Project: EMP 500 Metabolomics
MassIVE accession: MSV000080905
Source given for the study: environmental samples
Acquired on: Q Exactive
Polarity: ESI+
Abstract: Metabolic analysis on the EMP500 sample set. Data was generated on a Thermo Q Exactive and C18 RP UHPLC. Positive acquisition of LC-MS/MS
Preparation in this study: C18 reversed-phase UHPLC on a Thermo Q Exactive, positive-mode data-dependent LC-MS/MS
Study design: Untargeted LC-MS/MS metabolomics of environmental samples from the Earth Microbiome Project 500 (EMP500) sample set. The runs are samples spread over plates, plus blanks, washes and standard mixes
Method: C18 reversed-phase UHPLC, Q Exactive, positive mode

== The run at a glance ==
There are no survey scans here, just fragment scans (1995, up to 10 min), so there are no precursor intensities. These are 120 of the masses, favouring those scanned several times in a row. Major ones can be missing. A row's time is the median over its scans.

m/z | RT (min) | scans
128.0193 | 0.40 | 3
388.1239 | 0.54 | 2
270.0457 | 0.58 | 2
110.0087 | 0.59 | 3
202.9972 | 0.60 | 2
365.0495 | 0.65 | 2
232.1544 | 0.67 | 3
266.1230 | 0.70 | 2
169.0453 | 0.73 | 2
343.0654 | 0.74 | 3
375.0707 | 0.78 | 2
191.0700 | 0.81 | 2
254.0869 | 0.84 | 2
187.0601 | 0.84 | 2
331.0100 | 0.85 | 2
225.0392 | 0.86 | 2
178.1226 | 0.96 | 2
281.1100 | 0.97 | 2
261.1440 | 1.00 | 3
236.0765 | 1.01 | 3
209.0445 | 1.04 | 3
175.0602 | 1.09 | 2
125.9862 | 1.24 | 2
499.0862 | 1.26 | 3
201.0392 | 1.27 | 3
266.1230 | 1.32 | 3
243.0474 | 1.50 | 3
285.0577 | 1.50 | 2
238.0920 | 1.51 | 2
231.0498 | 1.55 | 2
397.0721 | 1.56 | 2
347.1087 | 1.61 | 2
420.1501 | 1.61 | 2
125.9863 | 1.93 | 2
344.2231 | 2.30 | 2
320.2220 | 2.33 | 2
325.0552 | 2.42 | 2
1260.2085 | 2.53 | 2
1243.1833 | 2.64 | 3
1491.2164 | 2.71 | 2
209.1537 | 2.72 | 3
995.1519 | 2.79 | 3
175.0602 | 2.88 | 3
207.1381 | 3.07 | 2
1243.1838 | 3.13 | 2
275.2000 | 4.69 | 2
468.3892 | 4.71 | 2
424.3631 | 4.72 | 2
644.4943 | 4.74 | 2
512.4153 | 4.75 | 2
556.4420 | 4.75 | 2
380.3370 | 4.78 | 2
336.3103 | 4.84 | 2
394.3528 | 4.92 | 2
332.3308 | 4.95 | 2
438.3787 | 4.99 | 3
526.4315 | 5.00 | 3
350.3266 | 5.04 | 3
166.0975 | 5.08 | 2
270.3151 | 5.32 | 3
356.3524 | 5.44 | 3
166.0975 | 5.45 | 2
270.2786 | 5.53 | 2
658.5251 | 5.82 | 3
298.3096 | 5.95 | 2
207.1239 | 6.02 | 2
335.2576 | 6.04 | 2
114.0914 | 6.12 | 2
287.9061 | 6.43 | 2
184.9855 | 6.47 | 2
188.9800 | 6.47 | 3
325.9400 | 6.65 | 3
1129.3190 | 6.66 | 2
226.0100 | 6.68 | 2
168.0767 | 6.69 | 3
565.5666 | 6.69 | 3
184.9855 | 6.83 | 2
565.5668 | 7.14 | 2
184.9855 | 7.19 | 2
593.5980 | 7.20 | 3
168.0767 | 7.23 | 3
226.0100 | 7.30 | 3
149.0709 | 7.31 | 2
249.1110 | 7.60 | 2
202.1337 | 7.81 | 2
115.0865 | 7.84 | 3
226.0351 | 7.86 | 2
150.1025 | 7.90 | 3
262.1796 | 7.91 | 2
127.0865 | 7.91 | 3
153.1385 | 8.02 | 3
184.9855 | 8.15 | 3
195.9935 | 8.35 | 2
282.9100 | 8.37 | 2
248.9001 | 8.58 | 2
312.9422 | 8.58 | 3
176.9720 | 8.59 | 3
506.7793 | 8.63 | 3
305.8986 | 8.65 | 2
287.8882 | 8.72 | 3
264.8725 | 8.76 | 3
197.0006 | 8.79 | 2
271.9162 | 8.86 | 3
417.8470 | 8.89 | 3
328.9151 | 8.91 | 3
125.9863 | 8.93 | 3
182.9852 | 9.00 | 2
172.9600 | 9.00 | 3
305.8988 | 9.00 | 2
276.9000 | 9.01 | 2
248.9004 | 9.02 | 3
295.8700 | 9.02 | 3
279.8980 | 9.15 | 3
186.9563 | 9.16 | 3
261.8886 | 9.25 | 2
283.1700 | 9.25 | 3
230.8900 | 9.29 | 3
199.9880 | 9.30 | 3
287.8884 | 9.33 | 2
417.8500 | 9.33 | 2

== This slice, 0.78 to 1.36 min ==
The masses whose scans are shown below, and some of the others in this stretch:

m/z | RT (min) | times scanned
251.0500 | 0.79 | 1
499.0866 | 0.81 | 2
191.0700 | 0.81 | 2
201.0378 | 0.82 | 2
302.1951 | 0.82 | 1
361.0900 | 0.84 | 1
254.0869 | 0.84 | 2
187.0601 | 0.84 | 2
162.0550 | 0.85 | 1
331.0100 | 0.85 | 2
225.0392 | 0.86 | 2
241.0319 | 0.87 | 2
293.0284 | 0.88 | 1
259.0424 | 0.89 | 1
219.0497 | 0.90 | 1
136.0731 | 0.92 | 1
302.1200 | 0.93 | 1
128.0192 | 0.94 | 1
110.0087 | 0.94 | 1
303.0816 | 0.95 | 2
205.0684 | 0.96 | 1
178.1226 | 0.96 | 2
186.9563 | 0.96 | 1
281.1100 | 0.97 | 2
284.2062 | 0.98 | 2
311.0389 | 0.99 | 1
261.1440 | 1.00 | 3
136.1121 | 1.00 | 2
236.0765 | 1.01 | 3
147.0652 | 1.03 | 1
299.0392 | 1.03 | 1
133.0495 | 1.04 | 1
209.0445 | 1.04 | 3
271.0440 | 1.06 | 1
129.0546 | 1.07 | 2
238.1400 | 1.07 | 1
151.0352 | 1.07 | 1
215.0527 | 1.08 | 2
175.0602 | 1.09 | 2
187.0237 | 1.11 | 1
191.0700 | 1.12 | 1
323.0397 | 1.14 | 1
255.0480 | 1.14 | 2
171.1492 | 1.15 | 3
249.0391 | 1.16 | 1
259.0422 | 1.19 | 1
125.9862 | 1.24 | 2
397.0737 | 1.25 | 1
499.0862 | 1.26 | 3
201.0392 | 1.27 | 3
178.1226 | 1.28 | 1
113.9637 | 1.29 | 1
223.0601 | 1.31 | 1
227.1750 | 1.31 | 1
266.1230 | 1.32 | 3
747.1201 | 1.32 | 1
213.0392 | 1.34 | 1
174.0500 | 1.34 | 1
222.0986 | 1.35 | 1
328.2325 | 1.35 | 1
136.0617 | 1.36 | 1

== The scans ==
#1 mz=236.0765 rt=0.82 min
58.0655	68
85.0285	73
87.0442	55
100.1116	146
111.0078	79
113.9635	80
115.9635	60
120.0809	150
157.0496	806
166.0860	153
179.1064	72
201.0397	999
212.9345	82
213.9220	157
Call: C8H14NO7+; most likely C8H10O7 as [M+NH4]+. No structure assigned.
Peak formulas, by exact mass:
  m/z 201.0397 C8H9O6+
  m/z 157.0496 C7H9O4+
  m/z 111.0078 C5H3O3+
  m/z 87.0442 C4H7O2+
  m/z 85.0285 C4H5O2+

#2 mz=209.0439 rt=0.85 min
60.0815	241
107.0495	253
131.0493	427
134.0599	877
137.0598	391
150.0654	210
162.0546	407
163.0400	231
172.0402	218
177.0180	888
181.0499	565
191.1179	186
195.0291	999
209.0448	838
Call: The ion is C10H9O5+.
Peak formulas, by exact mass:
  m/z 209.0448 precursor
  m/z 195.0291 C9H7O5+
  m/z 181.0499 C9H9O4+
  m/z 177.0180 C9H5O4+
  m/z 163.0400 C9H7O3+
  m/z 137.0598 C8H9O2+
  m/z 131.0493 C9H7O+
  m/z 107.0495 C7H7O+

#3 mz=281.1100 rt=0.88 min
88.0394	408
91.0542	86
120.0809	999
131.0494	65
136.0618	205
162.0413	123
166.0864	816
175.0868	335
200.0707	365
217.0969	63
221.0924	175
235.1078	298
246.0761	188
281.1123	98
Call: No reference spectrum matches. Formula: undetermined. Fragments with one fitting formula: 120.0809 C8H10N+, 91.0542 C7H7+, 88.0394 C3H6NO2+.

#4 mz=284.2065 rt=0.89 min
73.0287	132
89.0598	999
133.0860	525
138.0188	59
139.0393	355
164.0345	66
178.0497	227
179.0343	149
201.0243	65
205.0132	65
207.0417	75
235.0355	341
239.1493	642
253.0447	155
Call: C12H30NO6+; most likely C12H26O6 as [M+NH4]+. No structure assigned. A better scan would help confirm this.
Chance of each structure for C12H26O6 [M+NH4]+:
  3,6,9,12,15-Pentaoxaheptadecan-1-ol, CCOCCOCCOCCOCCOCCO 0.49
  something else 0.51
Peak formulas, by exact mass:
  m/z 239.1493 C10H23O6+
  m/z 133.0860 C6H13O3+
  m/z 89.0598 C4H9O2+
  m/z 73.0287 C3H5O2+

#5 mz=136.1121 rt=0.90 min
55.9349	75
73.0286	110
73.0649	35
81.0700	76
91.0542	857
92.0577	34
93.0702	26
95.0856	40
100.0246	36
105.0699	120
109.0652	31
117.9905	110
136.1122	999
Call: The ion is C9H14N+.
Peak formulas, by exact mass:
  m/z 136.1122 precursor
  m/z 105.0699 C8H9+
  m/z 95.0856 C7H11+
  m/z 91.0542 C7H7+
  m/z 81.0700 C6H9+

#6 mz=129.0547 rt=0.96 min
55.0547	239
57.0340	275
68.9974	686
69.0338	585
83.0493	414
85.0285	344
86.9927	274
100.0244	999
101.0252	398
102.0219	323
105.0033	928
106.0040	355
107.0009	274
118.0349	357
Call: Ion formula probably C6H9O3+. Possibly formed in the source. Much of the strong signal is not assigned to this ion.

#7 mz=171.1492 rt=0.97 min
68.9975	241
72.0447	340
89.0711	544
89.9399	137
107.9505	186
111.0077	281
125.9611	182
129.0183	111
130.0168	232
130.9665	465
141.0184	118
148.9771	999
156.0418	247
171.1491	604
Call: Ion formula probably C9H19N2O+. Much of the strong signal is not assigned to this ion.

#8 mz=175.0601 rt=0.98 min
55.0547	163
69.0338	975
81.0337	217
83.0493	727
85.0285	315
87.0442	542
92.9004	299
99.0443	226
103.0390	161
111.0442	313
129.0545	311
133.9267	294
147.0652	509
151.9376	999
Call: C7H11O5+; most likely C7H10O5 as [M+H]+. No structure assigned.
Chance of each structure:
  O=COC1COC2C(O)COC12 as [M+H]+ 0.41
  [2-(3,4-dihydroxyoxolan-2-yl)-2-hydroxyethyl] formate, O=COCC(O)C1OCC(O)C1O as [M+H-H2O]+ 0.06
  3,5,10,11-tetraoxatricyclo[6.2.1.02,6]undecan-7-ol, OC1C2COC(O2)C2OCOC12 as [M+H]+ 0.06
  something else 0.47
Peak formulas, by exact mass:
  m/z 147.0652 C6H11O4+
  m/z 129.0545 C6H9O3+
  m/z 111.0442 C6H7O2+
  m/z 103.0390 C4H7O3+
  m/z 99.0443 C5H7O2+
  m/z 87.0442 C4H7O2+
  m/z 85.0285 C4H5O2+
  m/z 83.0493 C5H7O+
  m/z 81.0337 C5H5O+
  m/z 69.0338 C4H5O+
  m/z 55.0547 C4H7+

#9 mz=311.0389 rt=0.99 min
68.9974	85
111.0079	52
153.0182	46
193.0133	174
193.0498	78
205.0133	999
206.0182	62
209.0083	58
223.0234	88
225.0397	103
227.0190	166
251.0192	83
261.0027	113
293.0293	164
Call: The ion is C13H11O9+.
Peak formulas, by exact mass:
  m/z 293.0293 C13H9O8+
  m/z 251.0192 C11H7O7+
  m/z 227.0190 C9H7O7+
  m/z 225.0397 C10H9O6+
  m/z 223.0234 C10H7O6+
  m/z 209.0083 C9H5O6+
  m/z 193.0498 C10H9O4+
  m/z 193.0133 C9H5O5+
  m/z 153.0182 C7H5O4+
  m/z 111.0079 C5H3O3+
  m/z 68.9974 C3HO2+

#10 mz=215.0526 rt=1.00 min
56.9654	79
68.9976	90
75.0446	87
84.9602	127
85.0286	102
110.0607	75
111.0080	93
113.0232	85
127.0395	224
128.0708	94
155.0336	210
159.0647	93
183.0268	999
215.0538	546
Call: C7H12NaO6+; most likely C7H12O6 as [M+Na]+. No structure assigned.
Chance of each structure for C7H12O6 [M+Na]+:
  3,3-dimethoxypentanedioic acid, COC(CC(=O)O)(CC(=O)O)OC 0.10
  4,5-dihydroxy-6-methoxyoxane-2-carboxylic acid, COC1OC(C(=O)O)CC(O)C1O 0.04
  something else 0.86
Peak formulas, by exact mass:
  m/z 215.0538 precursor
  m/z 183.0268 C6H8NaO5+
  m/z 155.0336 C7H7O4+
  m/z 127.0395 C6H7O3+
  m/z 113.0232 C5H5O3+
  m/z 111.0080 C5H3O3+
  m/z 85.0286 C4H5O2+
  m/z 75.0446 C3H7O2+
  m/z 68.9976 C3HO2+

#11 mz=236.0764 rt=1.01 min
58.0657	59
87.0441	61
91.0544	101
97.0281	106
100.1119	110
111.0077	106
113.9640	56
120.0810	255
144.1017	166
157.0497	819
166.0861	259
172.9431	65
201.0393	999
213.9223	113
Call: C8H14NO7+; most likely C8H10O7 as [M+NH4]+. No structure assigned.
Peak formulas, by exact mass:
  m/z 201.0393 C8H9O6+
  m/z 157.0497 C7H9O4+
  m/z 111.0077 C5H3O3+
  m/z 97.0281 C5H5O2+
  m/z 91.0544 C7H7+
  m/z 87.0441 C4H7O2+

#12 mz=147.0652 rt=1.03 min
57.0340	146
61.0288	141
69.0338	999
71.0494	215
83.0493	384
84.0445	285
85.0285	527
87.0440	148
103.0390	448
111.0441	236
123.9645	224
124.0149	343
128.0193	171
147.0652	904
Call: The ion is C6H11O4+. Possibly formed in the source.
Peak formulas, by exact mass:
  m/z 147.0652 precursor
  m/z 111.0441 C6H7O2+
  m/z 103.0390 C4H7O3+
  m/z 87.0440 C4H7O2+
  m/z 85.0285 C4H5O2+
  m/z 83.0493 C5H7O+
  m/z 71.0494 C4H7O+
  m/z 69.0338 C4H5O+
  m/z 61.0288 C2H5O2+
  m/z 57.0340 C3H5O+

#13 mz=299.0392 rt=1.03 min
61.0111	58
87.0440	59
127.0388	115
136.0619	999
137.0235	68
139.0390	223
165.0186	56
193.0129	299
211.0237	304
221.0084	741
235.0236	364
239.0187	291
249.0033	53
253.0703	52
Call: Ion formula probably C12H11O9+.
Peak formulas, by exact mass:
  m/z 239.0187 C10H7O7+
  m/z 235.0236 C11H7O6+
  m/z 211.0237 C9H7O6+
  m/z 193.0129 C9H5O5+
  m/z 165.0186 C8H5O4+
  m/z 139.0390 C7H7O3+
  m/z 137.0235 C7H5O3+
  m/z 127.0388 C6H7O3+
  m/z 87.0440 C4H7O2+

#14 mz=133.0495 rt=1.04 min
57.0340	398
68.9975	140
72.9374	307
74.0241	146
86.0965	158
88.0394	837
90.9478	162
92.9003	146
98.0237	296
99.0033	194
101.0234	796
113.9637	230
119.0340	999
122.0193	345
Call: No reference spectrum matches. Formula: undetermined. Neutral losses: CH4O to 101.0234. Fragments with one fitting formula: 101.0234 C4H5O3+, 88.0394 C3H6NO2+, 74.0241 C2H4NO2+, 57.0340 C3H5O+.

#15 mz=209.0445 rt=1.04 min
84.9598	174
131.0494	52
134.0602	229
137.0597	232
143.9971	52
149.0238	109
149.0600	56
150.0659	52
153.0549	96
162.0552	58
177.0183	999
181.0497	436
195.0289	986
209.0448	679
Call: The ion is C10H9O5+.
Peak formulas, by exact mass:
  m/z 209.0448 precursor
  m/z 195.0289 C9H7O5+
  m/z 181.0497 C9H9O4+
  m/z 177.0183 C9H5O4+
  m/z 153.0549 C8H9O3+
  m/z 149.0238 C8H5O3+
  m/z 137.0597 C8H9O2+
  m/z 131.0494 C9H7O+

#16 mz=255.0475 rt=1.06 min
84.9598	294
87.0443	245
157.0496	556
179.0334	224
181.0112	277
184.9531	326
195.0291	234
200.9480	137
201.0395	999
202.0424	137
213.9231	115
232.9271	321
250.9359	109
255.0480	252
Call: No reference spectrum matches. Formula: undetermined. Fragments with one fitting formula: 87.0443 C4H7O2+.

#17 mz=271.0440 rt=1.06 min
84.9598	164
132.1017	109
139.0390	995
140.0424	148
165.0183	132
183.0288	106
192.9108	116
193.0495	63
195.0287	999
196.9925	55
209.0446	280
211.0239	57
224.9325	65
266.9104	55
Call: Ion formula probably C11H11O8+.
Peak formulas, by exact mass:
  m/z 211.0239 C9H7O6+
  m/z 209.0446 C10H9O5+
  m/z 195.0287 C9H7O5+
  m/z 193.0495 C10H9O4+
  m/z 183.0288 C8H7O5+
  m/z 165.0183 C8H5O4+
  m/z 139.0390 C7H7O3+

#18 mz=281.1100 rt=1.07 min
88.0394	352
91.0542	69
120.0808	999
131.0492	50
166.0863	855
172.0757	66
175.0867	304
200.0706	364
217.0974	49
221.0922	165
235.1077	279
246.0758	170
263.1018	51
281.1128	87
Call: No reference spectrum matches. Formula: undetermined. Fragments with one fitting formula: 120.0808 C8H10N+, 91.0542 C7H7+, 88.0394 C3H6NO2+.

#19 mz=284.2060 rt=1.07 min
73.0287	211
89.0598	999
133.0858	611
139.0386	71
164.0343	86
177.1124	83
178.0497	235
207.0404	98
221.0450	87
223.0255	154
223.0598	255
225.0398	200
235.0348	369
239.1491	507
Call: C12H30NO6+; most likely C12H26O6 as [M+NH4]+. No structure assigned. A better scan would help confirm this.
Chance of each structure for C12H26O6 [M+NH4]+:
  3,6,9,12,15-Pentaoxaheptadecan-1-ol, CCOCCOCCOCCOCCOCCO 0.49
  something else 0.51
Peak formulas, by exact mass:
  m/z 239.1491 C10H23O6+
  m/z 133.0858 C6H13O3+
  m/z 89.0598 C4H9O2+
  m/z 73.0287 C3H5O2+

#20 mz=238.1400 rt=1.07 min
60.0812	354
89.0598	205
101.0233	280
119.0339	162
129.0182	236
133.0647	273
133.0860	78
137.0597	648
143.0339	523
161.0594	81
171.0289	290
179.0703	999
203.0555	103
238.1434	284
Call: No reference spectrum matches. Formula: undetermined. Fragments with one fitting formula: 101.0233 C4H5O3+, 89.0598 C4H9O2+, 60.0812 C3H10N+.

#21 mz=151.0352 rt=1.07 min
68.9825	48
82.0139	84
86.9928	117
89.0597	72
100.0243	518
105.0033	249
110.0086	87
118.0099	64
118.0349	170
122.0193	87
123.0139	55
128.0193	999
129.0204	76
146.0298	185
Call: Likely magnesium adduct ion: MgC5H7N2O2+.

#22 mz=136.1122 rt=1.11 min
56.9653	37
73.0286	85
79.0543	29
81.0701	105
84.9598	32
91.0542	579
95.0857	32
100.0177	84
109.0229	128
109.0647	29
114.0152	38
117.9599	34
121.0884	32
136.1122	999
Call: The ion is C9H14N+.
Peak formulas, by exact mass:
  m/z 136.1122 precursor
  m/z 95.0857 C7H11+
  m/z 91.0542 C7H7+
  m/z 81.0701 C6H9+
  m/z 79.0543 C6H7+

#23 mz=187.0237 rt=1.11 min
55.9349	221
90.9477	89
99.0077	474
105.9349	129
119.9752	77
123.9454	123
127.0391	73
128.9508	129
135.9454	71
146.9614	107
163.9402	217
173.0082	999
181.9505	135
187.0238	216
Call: C7H7O6+; most likely C7H6O6 as [M+H]+. No structure assigned.
Peak formulas, by exact mass:
  m/z 187.0238 precursor
  m/z 173.0082 C6H5O6+
  m/z 99.0077 C4H3O3+

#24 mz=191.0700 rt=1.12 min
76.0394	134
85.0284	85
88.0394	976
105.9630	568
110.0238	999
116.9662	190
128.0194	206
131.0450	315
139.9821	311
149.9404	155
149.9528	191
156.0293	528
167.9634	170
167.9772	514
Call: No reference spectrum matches. Formula: undetermined. Fragments with one fitting formula: 85.0284 C4H5O2+.

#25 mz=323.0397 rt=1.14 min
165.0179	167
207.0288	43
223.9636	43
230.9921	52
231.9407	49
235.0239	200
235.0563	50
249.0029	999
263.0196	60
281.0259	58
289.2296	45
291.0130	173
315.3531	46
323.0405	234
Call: Ion formula probably C14H11O9+.
Peak formulas, by exact mass:
  m/z 323.0405 precursor
  m/z 291.0130 C13H7O8+
  m/z 263.0196 C12H7O7+
  m/z 235.0239 C11H7O6+
  m/z 207.0288 C10H7O5+
  m/z 165.0179 C8H5O4+

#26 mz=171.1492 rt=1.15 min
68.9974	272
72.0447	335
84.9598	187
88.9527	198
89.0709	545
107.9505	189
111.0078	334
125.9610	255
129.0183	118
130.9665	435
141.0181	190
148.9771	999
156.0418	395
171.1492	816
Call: Ion formula probably C9H19N2O+. Much of the strong signal is not assigned to this ion.

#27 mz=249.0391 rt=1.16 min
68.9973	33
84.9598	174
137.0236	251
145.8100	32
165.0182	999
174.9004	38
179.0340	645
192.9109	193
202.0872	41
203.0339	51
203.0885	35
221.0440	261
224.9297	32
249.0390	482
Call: C12H9O6+; most likely C12H8O6 as [M+H]+. No structure assigned.
Peak formulas, by exact mass:
  m/z 249.0390 precursor
  m/z 221.0440 C11H9O5+
  m/z 203.0339 C11H7O4+
  m/z 179.0340 C9H7O4+
  m/z 165.0182 C8H5O4+
  m/z 137.0236 C7H5O3+

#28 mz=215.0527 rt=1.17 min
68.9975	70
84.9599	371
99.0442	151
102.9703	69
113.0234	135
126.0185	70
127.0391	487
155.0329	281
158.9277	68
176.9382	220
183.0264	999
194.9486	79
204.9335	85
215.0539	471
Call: C7H12NaO6+; most likely C7H12O6 as [M+Na]+. No structure assigned.
Chance of each structure for C7H12O6 [M+Na]+:
  3,3-dimethoxypentanedioic acid, COC(CC(=O)O)(CC(=O)O)OC 0.10
  4,5-dihydroxy-6-methoxyoxane-2-carboxylic acid, COC1OC(C(=O)O)CC(O)C1O 0.04
  something else 0.86
Peak formulas, by exact mass:
  m/z 215.0539 precursor
  m/z 183.0264 C6H8NaO5+
  m/z 127.0391 C6H7O3+
  m/z 113.0234 C5H5O3+
  m/z 99.0442 C5H7O2+
  m/z 68.9975 C3HO2+

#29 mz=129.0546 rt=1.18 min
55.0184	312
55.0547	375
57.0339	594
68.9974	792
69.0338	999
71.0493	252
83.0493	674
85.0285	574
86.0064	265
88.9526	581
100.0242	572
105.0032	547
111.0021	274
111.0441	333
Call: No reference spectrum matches. Formula: undetermined. Neutral losses: H2O to 111.0441, CH2O2 to 83.0493, C2H4O2 to 69.0338, C2H2O3 to 55.0547. Fragments with one fitting formula: 85.0285 C4H5O2+, 71.0493 C4H7O+, 69.0338 C4H5O+, 57.0339 C3H5O+, 55.0547 C4H7+, 55.0184 C3H3O+.

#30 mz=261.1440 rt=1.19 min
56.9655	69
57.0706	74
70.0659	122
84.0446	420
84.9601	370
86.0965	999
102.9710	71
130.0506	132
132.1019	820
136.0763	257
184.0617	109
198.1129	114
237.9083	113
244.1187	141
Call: Tentative: gamma-Glutamylleucine (C11H20N2O5, [M+H]+), CC(C)CC(NC(=O)CCC(N)C(=O)O)C(=O)O, or a close isomer.
Peak formulas, by exact mass:
  m/z 244.1187 C11H18NO5+
  m/z 198.1129 C10H16NO3+
  m/z 132.1019 C6H14NO2+
  m/z 130.0506 C5H8NO3+
  m/z 86.0965 C5H12N+
  m/z 84.0446 C4H6NO+

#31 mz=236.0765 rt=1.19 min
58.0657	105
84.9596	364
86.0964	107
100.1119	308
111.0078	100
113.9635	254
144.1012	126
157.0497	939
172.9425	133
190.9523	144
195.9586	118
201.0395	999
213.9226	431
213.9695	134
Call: Ion formula probably C8H14NO7+.
Peak formulas, by exact mass:
  m/z 201.0395 C8H9O6+
  m/z 157.0497 C7H9O4+
  m/z 111.0078 C5H3O3+
  m/z 86.0964 C5H12N+
  m/z 58.0657 C3H8N+

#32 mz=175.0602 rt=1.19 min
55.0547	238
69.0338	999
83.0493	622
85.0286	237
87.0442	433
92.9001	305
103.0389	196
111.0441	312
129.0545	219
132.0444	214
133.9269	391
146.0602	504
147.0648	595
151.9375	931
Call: C7H11O5+; most likely C7H10O5 as [M+H]+. No structure assigned.
Chance of each structure:
  O=COC1COC2C(O)COC12 as [M+H]+ 0.41
  [2-(3,4-dihydroxyoxolan-2-yl)-2-hydroxyethyl] formate, O=COCC(O)C1OCC(O)C1O as [M+H-H2O]+ 0.06
  3,5,10,11-tetraoxatricyclo[6.2.1.02,6]undecan-7-ol, OC1C2COC(O2)C2OCOC12 as [M+H]+ 0.06
  something else 0.47
Peak formulas, by exact mass:
  m/z 147.0648 C6H11O4+
  m/z 129.0545 C6H9O3+
  m/z 111.0441 C6H7O2+
  m/z 103.0389 C4H7O3+
  m/z 87.0442 C4H7O2+
  m/z 85.0286 C4H5O2+
  m/z 83.0493 C5H7O+
  m/z 69.0338 C4H5O+
  m/z 55.0547 C4H7+

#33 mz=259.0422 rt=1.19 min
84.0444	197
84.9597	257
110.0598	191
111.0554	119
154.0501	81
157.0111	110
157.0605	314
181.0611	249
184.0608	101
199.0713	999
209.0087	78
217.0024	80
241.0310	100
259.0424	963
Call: Ion formula probably C8H12NaO8+. This ion alone may not settle the call. Much of the strong signal is not assigned to this ion.

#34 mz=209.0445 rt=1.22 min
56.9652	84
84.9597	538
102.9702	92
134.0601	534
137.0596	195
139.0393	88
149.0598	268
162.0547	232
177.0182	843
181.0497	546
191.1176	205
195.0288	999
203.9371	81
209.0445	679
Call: The ion is C10H9O5+.
Peak formulas, by exact mass:
  m/z 209.0445 precursor
  m/z 195.0288 C9H7O5+
  m/z 181.0497 C9H9O4+
  m/z 177.0182 C9H5O4+
  m/z 139.0393 C7H7O3+
  m/z 137.0596 C8H9O2+

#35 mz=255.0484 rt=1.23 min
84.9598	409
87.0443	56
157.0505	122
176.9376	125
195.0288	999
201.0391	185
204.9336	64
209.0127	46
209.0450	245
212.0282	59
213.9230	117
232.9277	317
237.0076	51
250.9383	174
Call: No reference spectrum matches. Formula: undetermined. Neutral losses: C2H4O2 to 195.0288. Fragments with one fitting formula: 87.0443 C4H7O2+.

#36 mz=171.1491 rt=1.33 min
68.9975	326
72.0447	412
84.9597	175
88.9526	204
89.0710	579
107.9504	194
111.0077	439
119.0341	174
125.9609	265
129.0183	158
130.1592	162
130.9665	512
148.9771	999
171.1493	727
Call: Ion formula probably C9H19N2O+. Much of the strong signal is not assigned to this ion.

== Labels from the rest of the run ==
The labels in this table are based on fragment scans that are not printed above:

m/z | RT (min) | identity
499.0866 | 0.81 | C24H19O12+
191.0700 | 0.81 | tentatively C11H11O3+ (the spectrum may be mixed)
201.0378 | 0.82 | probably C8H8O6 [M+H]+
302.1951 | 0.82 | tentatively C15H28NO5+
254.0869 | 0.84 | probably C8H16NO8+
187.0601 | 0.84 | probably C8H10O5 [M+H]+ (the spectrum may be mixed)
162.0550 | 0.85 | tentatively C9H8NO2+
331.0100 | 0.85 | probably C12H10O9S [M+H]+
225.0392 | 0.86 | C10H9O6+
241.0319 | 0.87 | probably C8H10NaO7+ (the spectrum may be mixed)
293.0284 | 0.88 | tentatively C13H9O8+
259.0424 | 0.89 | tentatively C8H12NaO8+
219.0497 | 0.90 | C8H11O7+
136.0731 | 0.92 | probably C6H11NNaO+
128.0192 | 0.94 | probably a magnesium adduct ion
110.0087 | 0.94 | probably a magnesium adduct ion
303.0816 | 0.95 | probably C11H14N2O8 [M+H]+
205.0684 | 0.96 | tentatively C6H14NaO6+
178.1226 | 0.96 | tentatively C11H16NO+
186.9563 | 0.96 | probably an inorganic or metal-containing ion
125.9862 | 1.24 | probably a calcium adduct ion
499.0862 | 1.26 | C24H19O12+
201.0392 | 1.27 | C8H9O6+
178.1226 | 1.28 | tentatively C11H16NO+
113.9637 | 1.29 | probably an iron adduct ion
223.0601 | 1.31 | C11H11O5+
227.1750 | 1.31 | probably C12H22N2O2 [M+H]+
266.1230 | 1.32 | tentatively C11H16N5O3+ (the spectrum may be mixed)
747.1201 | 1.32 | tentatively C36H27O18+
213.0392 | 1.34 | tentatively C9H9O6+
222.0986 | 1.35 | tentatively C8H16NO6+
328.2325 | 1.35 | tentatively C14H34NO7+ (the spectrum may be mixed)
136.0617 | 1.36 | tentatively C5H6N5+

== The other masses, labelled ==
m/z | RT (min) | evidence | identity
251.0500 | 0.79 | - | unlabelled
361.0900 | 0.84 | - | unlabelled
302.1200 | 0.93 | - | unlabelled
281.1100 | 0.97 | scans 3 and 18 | unlabelled
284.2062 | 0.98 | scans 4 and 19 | probably C12H26O6 [M+NH4]+
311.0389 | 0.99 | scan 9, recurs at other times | C13H11O9+ (perhaps background, or a peak's tail)
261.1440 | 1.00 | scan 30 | tentatively gamma-Glutamylleucine or an isomer, C11H20N2O5 [M+H]+
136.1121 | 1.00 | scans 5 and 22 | C9H14N+
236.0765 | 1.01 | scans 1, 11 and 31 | probably C8H10O7 [M+NH4]+
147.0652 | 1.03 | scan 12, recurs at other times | C6H11O4+ (perhaps background, or a peak's tail)
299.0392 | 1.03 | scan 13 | tentatively C12H11O9+
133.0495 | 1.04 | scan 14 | unlabelled
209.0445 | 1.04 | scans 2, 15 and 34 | C10H9O5+
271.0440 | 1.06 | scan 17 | tentatively C11H11O8+
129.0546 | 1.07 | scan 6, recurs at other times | tentatively C6H9O3+ (the spectrum may be mixed) (perhaps background, or a peak's tail)
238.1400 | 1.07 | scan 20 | unlabelled
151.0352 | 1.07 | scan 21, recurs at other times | probably a magnesium adduct ion (perhaps background, or a peak's tail)
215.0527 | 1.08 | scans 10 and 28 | probably C7H12O6 [M+Na]+
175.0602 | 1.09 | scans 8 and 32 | probably C7H10O5 [M+H]+
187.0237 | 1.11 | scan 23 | probably C7H6O6 [M+H]+
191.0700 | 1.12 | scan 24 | unlabelled
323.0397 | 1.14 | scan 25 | tentatively C14H11O9+
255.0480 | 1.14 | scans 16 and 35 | unlabelled
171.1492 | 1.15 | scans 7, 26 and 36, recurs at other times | tentatively C9H19N2O+ (the spectrum may be mixed) (perhaps background, or a peak's tail)
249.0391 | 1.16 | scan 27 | probably C12H8O6 [M+H]+
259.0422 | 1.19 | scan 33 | tentatively C8H12NaO8+ (the spectrum may be mixed)
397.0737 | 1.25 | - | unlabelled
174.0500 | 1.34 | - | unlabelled